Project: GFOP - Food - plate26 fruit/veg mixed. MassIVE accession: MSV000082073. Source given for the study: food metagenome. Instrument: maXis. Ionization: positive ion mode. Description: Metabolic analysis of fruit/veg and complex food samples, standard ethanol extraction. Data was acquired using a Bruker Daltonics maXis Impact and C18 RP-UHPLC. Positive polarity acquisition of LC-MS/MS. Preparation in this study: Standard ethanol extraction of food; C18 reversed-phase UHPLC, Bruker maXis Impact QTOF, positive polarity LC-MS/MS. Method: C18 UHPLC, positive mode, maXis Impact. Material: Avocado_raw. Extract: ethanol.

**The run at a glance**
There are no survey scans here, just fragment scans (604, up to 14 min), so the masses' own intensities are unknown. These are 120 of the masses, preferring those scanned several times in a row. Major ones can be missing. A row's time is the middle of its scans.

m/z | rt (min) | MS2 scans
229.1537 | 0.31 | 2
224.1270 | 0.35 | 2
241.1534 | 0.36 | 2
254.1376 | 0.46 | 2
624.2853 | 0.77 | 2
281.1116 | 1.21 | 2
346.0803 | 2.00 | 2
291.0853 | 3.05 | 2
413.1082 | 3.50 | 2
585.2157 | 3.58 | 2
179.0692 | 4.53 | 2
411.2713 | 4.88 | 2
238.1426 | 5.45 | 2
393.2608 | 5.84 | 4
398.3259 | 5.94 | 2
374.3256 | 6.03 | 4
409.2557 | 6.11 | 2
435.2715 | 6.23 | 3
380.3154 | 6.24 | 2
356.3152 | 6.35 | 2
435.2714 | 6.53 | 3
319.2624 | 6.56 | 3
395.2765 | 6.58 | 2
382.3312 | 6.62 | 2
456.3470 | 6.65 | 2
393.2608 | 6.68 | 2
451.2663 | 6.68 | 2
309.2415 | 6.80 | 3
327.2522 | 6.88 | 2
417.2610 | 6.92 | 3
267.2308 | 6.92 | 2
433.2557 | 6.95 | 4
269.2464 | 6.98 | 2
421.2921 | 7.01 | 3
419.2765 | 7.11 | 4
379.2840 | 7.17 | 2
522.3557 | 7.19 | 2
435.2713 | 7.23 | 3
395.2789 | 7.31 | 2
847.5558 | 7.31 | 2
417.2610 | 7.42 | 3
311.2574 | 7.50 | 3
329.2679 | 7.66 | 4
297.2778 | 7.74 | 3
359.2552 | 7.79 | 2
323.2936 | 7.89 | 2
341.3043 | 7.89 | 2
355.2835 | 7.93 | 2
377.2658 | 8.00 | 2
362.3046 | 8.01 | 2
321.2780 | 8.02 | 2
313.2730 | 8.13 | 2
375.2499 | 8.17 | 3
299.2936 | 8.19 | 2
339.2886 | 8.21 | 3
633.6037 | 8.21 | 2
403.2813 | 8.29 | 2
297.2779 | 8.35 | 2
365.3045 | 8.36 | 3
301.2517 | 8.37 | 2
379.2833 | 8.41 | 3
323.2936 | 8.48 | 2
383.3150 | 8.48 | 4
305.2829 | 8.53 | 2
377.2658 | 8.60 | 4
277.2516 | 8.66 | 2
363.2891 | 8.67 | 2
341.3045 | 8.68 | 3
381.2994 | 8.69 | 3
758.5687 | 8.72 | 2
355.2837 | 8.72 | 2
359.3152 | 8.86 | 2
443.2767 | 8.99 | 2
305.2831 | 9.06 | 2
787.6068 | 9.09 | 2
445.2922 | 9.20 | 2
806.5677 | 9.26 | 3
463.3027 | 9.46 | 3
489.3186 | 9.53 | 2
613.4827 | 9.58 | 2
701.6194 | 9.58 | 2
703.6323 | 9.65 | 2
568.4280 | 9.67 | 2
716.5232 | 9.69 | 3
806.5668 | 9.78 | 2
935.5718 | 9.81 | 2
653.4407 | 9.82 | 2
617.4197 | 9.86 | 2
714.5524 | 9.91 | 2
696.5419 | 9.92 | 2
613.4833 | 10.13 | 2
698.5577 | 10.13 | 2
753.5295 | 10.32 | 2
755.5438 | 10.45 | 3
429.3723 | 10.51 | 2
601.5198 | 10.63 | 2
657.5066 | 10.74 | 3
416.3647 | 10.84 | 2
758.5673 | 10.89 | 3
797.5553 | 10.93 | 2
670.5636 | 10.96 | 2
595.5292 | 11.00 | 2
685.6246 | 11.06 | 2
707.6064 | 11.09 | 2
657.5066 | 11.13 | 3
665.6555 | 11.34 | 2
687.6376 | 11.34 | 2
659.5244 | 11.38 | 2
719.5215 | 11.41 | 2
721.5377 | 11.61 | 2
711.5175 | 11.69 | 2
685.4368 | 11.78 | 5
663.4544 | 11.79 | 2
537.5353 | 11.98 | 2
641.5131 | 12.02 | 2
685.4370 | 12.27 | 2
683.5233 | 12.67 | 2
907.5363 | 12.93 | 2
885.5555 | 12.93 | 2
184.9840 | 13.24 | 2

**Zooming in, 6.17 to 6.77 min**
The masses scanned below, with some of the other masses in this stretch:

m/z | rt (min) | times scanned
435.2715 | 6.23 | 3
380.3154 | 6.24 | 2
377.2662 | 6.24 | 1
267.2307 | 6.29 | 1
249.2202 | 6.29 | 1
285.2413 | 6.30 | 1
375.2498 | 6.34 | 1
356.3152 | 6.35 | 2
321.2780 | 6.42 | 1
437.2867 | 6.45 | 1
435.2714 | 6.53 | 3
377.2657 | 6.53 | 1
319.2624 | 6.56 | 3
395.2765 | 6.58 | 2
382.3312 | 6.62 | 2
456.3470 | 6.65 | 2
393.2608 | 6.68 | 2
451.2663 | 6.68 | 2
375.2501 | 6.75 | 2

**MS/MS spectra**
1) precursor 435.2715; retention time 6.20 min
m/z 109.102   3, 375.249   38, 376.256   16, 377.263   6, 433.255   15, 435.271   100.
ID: Ion formula probably C23H40NaO6+. (p = 0.62).
Annotated peaks: 435.271 = C23H40NaO6+ precursor; 377.263 = C21H38NaO4+; 375.249 = C21H36NaO4+

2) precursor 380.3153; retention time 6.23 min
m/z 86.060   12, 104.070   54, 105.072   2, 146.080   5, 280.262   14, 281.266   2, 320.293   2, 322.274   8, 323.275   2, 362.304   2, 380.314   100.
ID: The ion is C23H42NO3+. (p = 0.99).
Annotated peaks: 380.314 = C23H42NO3+ precursor; 322.274 = C20H36NO2+; 280.262 = C18H34NO+; 146.080 = C6H12NO3+; 104.070 = C4H10NO2+; 86.060 = C4H8NO+

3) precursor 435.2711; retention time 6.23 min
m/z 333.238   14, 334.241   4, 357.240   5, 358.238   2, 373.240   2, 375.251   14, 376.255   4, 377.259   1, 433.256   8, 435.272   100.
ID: Ion C23H40NaO6+, likely [M+Na]+ of C23H40O6; structure open. (p = 0.97).
Annotated peaks: 435.272 = C23H40NaO6+ precursor; 333.238 = C19H34NaO3+

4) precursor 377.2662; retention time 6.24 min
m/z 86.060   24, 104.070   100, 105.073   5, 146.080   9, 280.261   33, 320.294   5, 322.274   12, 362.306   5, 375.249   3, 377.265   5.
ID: By mass alone: 146.080 C6H12NO3+, 104.070 C4H10NO2+, 86.060 C4H8NO+. No formula scored well. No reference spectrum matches.

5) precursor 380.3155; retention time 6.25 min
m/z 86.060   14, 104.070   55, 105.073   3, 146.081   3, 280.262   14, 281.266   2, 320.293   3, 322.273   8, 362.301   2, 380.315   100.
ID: The ion is C23H42NO3+. (p = 0.99).
Annotated peaks: 380.315 = C23H42NO3+ precursor; 322.273 = C20H36NO2+; 320.293 = C21H38NO+; 280.262 = C18H34NO+; 146.081 = C6H12NO3+; 104.070 = C4H10NO2+; 86.060 = C4H8NO+

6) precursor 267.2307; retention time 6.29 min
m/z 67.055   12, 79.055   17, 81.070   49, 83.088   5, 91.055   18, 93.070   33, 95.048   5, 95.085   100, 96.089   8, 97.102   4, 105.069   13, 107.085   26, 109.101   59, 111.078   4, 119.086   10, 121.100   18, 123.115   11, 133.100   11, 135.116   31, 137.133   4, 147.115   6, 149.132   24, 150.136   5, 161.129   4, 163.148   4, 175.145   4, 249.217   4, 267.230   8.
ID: The ion is C17H31O2+. (p = 0.99).
Annotated peaks: 267.230 = C17H31O2+ precursor; 163.148 = C12H19+; 149.132 = C11H17+; 135.116 = C10H15+; 133.100 = C10H13+; 123.115 = C9H15+; 121.100 = C9H13+; 109.101 = C8H13+; 107.085 = C8H11+; 105.069 = C8H9+; 95.085 = C7H11+; 95.048 = C6H7O+; 93.070 = C7H9+; 91.055 = C7H7+; 81.070 = C6H9+; 79.055 = C6H7+

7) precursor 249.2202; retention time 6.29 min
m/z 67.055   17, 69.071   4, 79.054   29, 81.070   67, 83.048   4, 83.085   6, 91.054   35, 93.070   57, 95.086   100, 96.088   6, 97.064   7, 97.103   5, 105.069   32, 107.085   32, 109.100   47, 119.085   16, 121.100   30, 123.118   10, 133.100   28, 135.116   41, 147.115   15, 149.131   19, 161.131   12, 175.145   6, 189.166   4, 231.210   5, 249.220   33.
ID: The ion is C17H29O+. (p = 1.00).
Annotated peaks: 249.220 = C17H29O+ precursor; 231.210 = C17H27+; 161.131 = C12H17+; 149.131 = C11H17+; 147.115 = C11H15+; 135.116 = C10H15+; 133.100 = C10H13+; 121.100 = C9H13+; 119.085 = C9H11+; 109.100 = C8H13+; 107.085 = C8H11+; 105.069 = C8H9+; 97.064 = C6H9O+; 95.086 = C7H11+; 93.070 = C7H9+; 91.054 = C7H7+; 83.085 = C6H11+; 81.070 = C6H9+; 79.054 = C6H7+

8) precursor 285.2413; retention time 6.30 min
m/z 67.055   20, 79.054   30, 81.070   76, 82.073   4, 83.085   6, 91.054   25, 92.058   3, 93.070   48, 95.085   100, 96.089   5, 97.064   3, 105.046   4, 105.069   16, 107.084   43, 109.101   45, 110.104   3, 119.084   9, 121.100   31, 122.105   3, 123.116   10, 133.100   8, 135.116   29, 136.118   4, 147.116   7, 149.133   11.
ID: The ion is C17H33O3+. (p = 0.99).
Annotated peaks: 149.133 = C11H17+; 147.116 = C11H15+; 135.116 = C10H15+; 133.100 = C10H13+; 123.116 = C9H15+; 121.100 = C9H13+; 119.084 = C9H11+; 109.101 = C8H13+; 107.084 = C8H11+; 105.069 = C8H9+; 95.085 = C7H11+; 93.070 = C7H9+; 91.054 = C7H7+; 83.085 = C6H11+; 81.070 = C6H9+; 79.054 = C6H7+

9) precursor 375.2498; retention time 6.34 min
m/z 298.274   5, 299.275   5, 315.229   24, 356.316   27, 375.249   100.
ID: The ion is C21H36NaO4+. Another ion of the same compound would help confirm this.

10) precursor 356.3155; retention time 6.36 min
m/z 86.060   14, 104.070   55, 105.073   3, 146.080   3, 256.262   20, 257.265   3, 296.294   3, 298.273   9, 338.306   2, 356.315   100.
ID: The ion is C21H42NO3+. (p = 1.00).
Annotated peaks: 356.315 = C21H42NO3+ precursor; 298.273 = C18H36NO2+; 296.294 = C19H38NO+; 256.262 = C16H34NO+; 146.080 = C6H12NO3+; 104.070 = C4H10NO2+; 86.060 = C4H8NO+

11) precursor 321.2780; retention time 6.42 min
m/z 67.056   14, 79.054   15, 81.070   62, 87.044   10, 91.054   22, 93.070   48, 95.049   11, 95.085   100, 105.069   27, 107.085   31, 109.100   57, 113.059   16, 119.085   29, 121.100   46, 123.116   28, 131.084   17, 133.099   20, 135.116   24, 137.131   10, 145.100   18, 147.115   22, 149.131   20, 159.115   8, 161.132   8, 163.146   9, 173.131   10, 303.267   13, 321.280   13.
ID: The ion is C21H37O2+. (p = 1.00).
Ranked candidates for C21H38O3 [M+H-H2O]+: 1,2-dihydroxyhenicosa-12,15-dien-4-one, CCCCCC=CCC=CCCCCCCCC(=O)CC(O)CO: 0.10; other: 0.90
Annotated peaks: 321.280 = C21H37O2+ precursor; 303.267 = C21H35O+; 173.131 = C13H17+; 161.132 = C12H17+; 159.115 = C12H15+; 149.131 = C11H17+; 147.115 = C11H15+; 145.100 = C11H13+; 137.131 = C10H17+; 135.116 = C10H15+; 131.084 = C10H11+; 123.116 = C9H15+; 121.100 = C9H13+; 119.085 = C9H11+; 113.059 = C6H9O2+; 109.100 = C8H13+; 107.085 = C8H11+; 105.069 = C8H9+; 95.085 = C7H11+; 95.049 = C6H7O+; 93.070 = C7H9+; 91.054 = C7H7+; 87.044 = C4H7O2+; 81.070 = C6H9+; 79.054 = C6H7+

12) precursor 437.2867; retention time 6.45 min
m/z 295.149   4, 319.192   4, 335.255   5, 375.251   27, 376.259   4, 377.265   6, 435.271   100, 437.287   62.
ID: Ion formula probably C23H42NaO6+.

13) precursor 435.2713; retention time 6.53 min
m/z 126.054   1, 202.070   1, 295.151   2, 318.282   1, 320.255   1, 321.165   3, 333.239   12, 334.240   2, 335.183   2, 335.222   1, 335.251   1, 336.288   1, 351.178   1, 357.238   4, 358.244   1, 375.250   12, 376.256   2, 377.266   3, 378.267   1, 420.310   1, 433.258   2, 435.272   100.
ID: Ion C23H40NaO6+, likely [M+Na]+ of C23H40O6; structure open. (p = 0.95).
Annotated peaks: 435.272 = C23H40NaO6+ precursor; 351.178 = C17H28NaO6+; 335.251 = C19H36NaO3+; 335.222 = C20H31O4+; 335.183 = C17H28NaO5+; 321.165 = C16H26NaO5+

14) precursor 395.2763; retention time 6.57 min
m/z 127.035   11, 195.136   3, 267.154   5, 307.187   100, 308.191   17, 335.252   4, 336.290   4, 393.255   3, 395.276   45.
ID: Formula candidates: C18H39N2O7+, score 0.40. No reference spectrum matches.

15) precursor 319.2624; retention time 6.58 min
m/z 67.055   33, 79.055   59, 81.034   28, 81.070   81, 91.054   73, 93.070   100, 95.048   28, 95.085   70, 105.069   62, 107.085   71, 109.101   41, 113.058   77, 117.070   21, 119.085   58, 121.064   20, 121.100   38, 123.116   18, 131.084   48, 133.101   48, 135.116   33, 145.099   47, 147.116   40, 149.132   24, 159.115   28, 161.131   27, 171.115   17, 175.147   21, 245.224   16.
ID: The ion is C21H35O2+. (p = 1.00).
Annotated peaks: 245.224 = C18H29+; 175.147 = C13H19+; 171.115 = C13H15+; 161.131 = C12H17+; 159.115 = C12H15+; 149.132 = C11H17+; 147.116 = C11H15+; 135.116 = C10H15+; 133.101 = C10H13+; 131.084 = C10H11+; 123.116 = C9H15+; 121.100 = C9H13+; 121.064 = C8H9O+; 119.085 = C9H11+; 117.070 = C9H9+; 113.058 = C6H9O2+; 109.101 = C8H13+; 107.085 = C8H11+; 105.069 = C8H9+; 95.085 = C7H11+; 95.048 = C6H7O+; 93.070 = C7H9+; 91.054 = C7H7+; 81.070 = C6H9+; 81.034 = C5H5O+; 79.055 = C6H7+

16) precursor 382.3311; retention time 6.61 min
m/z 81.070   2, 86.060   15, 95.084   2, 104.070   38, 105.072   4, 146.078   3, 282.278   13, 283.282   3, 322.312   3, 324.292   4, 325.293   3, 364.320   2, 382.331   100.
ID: The ion is C23H44NO3+. (p = 0.96).
Annotated peaks: 382.331 = C23H44NO3+ precursor; 364.320 = C23H42NO2+; 282.278 = C18H36NO+; 104.070 = C4H10NO2+; 95.084 = C7H11+; 86.060 = C4H8NO+; 81.070 = C6H9+

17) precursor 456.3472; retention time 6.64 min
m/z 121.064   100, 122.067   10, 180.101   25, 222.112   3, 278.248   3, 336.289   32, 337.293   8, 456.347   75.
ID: Ion C29H46NO3+, likely [M+H]+ of C29H45NO3; structure open. (p = 0.71).
Annotated peaks: 456.347 = C29H46NO3+ precursor; 336.289 = C21H38NO2+; 180.101 = C10H14NO2+; 121.064 = C8H9O+

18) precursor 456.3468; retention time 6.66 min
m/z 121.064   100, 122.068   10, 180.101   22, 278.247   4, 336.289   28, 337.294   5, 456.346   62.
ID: Ion C29H46NO3+, likely [M+H]+ of C29H45NO3; structure open. (p = 0.72).
Annotated peaks: 456.346 = C29H46NO3+ precursor; 336.289 = C21H38NO2+; 180.101 = C10H14NO2+; 121.064 = C8H9O+

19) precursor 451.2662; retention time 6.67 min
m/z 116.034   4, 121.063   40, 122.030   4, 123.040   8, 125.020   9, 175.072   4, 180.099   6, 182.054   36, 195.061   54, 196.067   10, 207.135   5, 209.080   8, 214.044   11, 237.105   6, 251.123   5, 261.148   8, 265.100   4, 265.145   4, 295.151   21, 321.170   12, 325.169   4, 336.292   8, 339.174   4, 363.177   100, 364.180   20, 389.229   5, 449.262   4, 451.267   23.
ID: Ion C23H40NaO7+, likely [M+Na]+ of C23H40O7; structure open. (p = 0.75).
Annotated peaks: 363.177 = C18H28NaO6+; 339.174 = C16H28NaO6+; 251.123 = C12H20NaO4+; 209.080 = C11H13O4+; 207.135 = C11H20NaO2+; 195.061 = C8H12NaO4+; 125.020 = C4H6NaO3+; 121.063 = C8H9O+

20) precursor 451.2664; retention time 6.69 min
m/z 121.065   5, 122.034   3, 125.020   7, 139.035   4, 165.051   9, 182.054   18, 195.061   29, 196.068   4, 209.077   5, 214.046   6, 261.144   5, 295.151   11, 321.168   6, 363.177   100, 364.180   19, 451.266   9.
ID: Ion C23H40NaO7+, likely [M+Na]+ of C23H40O7; structure open. (p = 0.77).
Annotated peaks: 451.266 = C23H40NaO7+ precursor; 363.177 = C18H28NaO6+; 321.168 = C16H26NaO5+; 261.144 = C14H22NaO3+; 209.077 = C9H14NaO4+; 195.061 = C8H12NaO4+; 165.051 = C7H10NaO3+; 139.035 = C5H8NaO3+; 125.020 = C4H6NaO3+; 121.065 = C8H9O+

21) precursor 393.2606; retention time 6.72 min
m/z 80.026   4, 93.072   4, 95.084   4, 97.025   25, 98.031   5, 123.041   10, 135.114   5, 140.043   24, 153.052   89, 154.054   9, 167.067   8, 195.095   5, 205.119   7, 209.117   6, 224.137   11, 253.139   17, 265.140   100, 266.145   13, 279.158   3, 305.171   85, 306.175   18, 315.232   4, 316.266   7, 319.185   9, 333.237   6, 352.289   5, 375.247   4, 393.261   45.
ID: Ion formula probably C21H38NaO5+. The call may need more than this one scan. (p = 0.57).
Annotated peaks: 393.261 = C21H38NaO5+ precursor; 333.237 = C19H34NaO3+; 319.185 = C17H28NaO4+; 305.171 = C16H26NaO4+; 265.140 = C13H22NaO4+; 253.139 = C12H22NaO4+; 209.117 = C12H17O3+; 205.119 = C11H18NaO2+; 167.067 = C7H12NaO3+; 153.052 = C6H10NaO3+; 123.041 = C5H8NaO2+; 97.025 = C3H6NaO2+; 95.084 = C7H11+

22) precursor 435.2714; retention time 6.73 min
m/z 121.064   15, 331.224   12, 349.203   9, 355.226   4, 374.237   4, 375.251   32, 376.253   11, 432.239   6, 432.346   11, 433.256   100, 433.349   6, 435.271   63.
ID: Ion formula probably C23H40NaO6+.

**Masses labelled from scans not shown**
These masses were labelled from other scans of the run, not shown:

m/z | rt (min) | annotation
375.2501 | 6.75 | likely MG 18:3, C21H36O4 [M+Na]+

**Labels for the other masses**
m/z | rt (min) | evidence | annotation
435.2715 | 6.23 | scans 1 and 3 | probably C23H40O6 [M+Na]+
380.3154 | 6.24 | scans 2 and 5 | C23H42NO3+
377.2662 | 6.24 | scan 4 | unknown
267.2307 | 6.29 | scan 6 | C17H31O2+
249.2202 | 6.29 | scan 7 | C17H29O+
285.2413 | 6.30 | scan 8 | C17H33O3+
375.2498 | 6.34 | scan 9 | probably C21H36NaO4+
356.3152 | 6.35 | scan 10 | C21H42NO3+
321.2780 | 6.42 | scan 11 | C21H37O2+
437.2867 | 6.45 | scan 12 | tentatively C23H42NaO6+
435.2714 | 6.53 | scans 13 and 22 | probably C23H40O6 [M+Na]+
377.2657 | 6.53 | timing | probably [M+H-2H2O]+ of the molecule that gives 435.2714 (C23H40O6)
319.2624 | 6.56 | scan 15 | C21H35O2+
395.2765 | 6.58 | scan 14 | unknown
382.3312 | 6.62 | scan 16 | C23H44NO3+
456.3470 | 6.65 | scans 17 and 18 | probably C29H45NO3 [M+H]+
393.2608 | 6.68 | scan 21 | tentatively C21H38NaO5+
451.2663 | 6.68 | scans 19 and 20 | probably C23H40O7 [M+Na]+

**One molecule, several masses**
- At 6.53 min, 2 masses probably come from one molecule, C23H40O6: 435.2714 [M+Na]+ and 377.2657 [M+H-2H2O]+.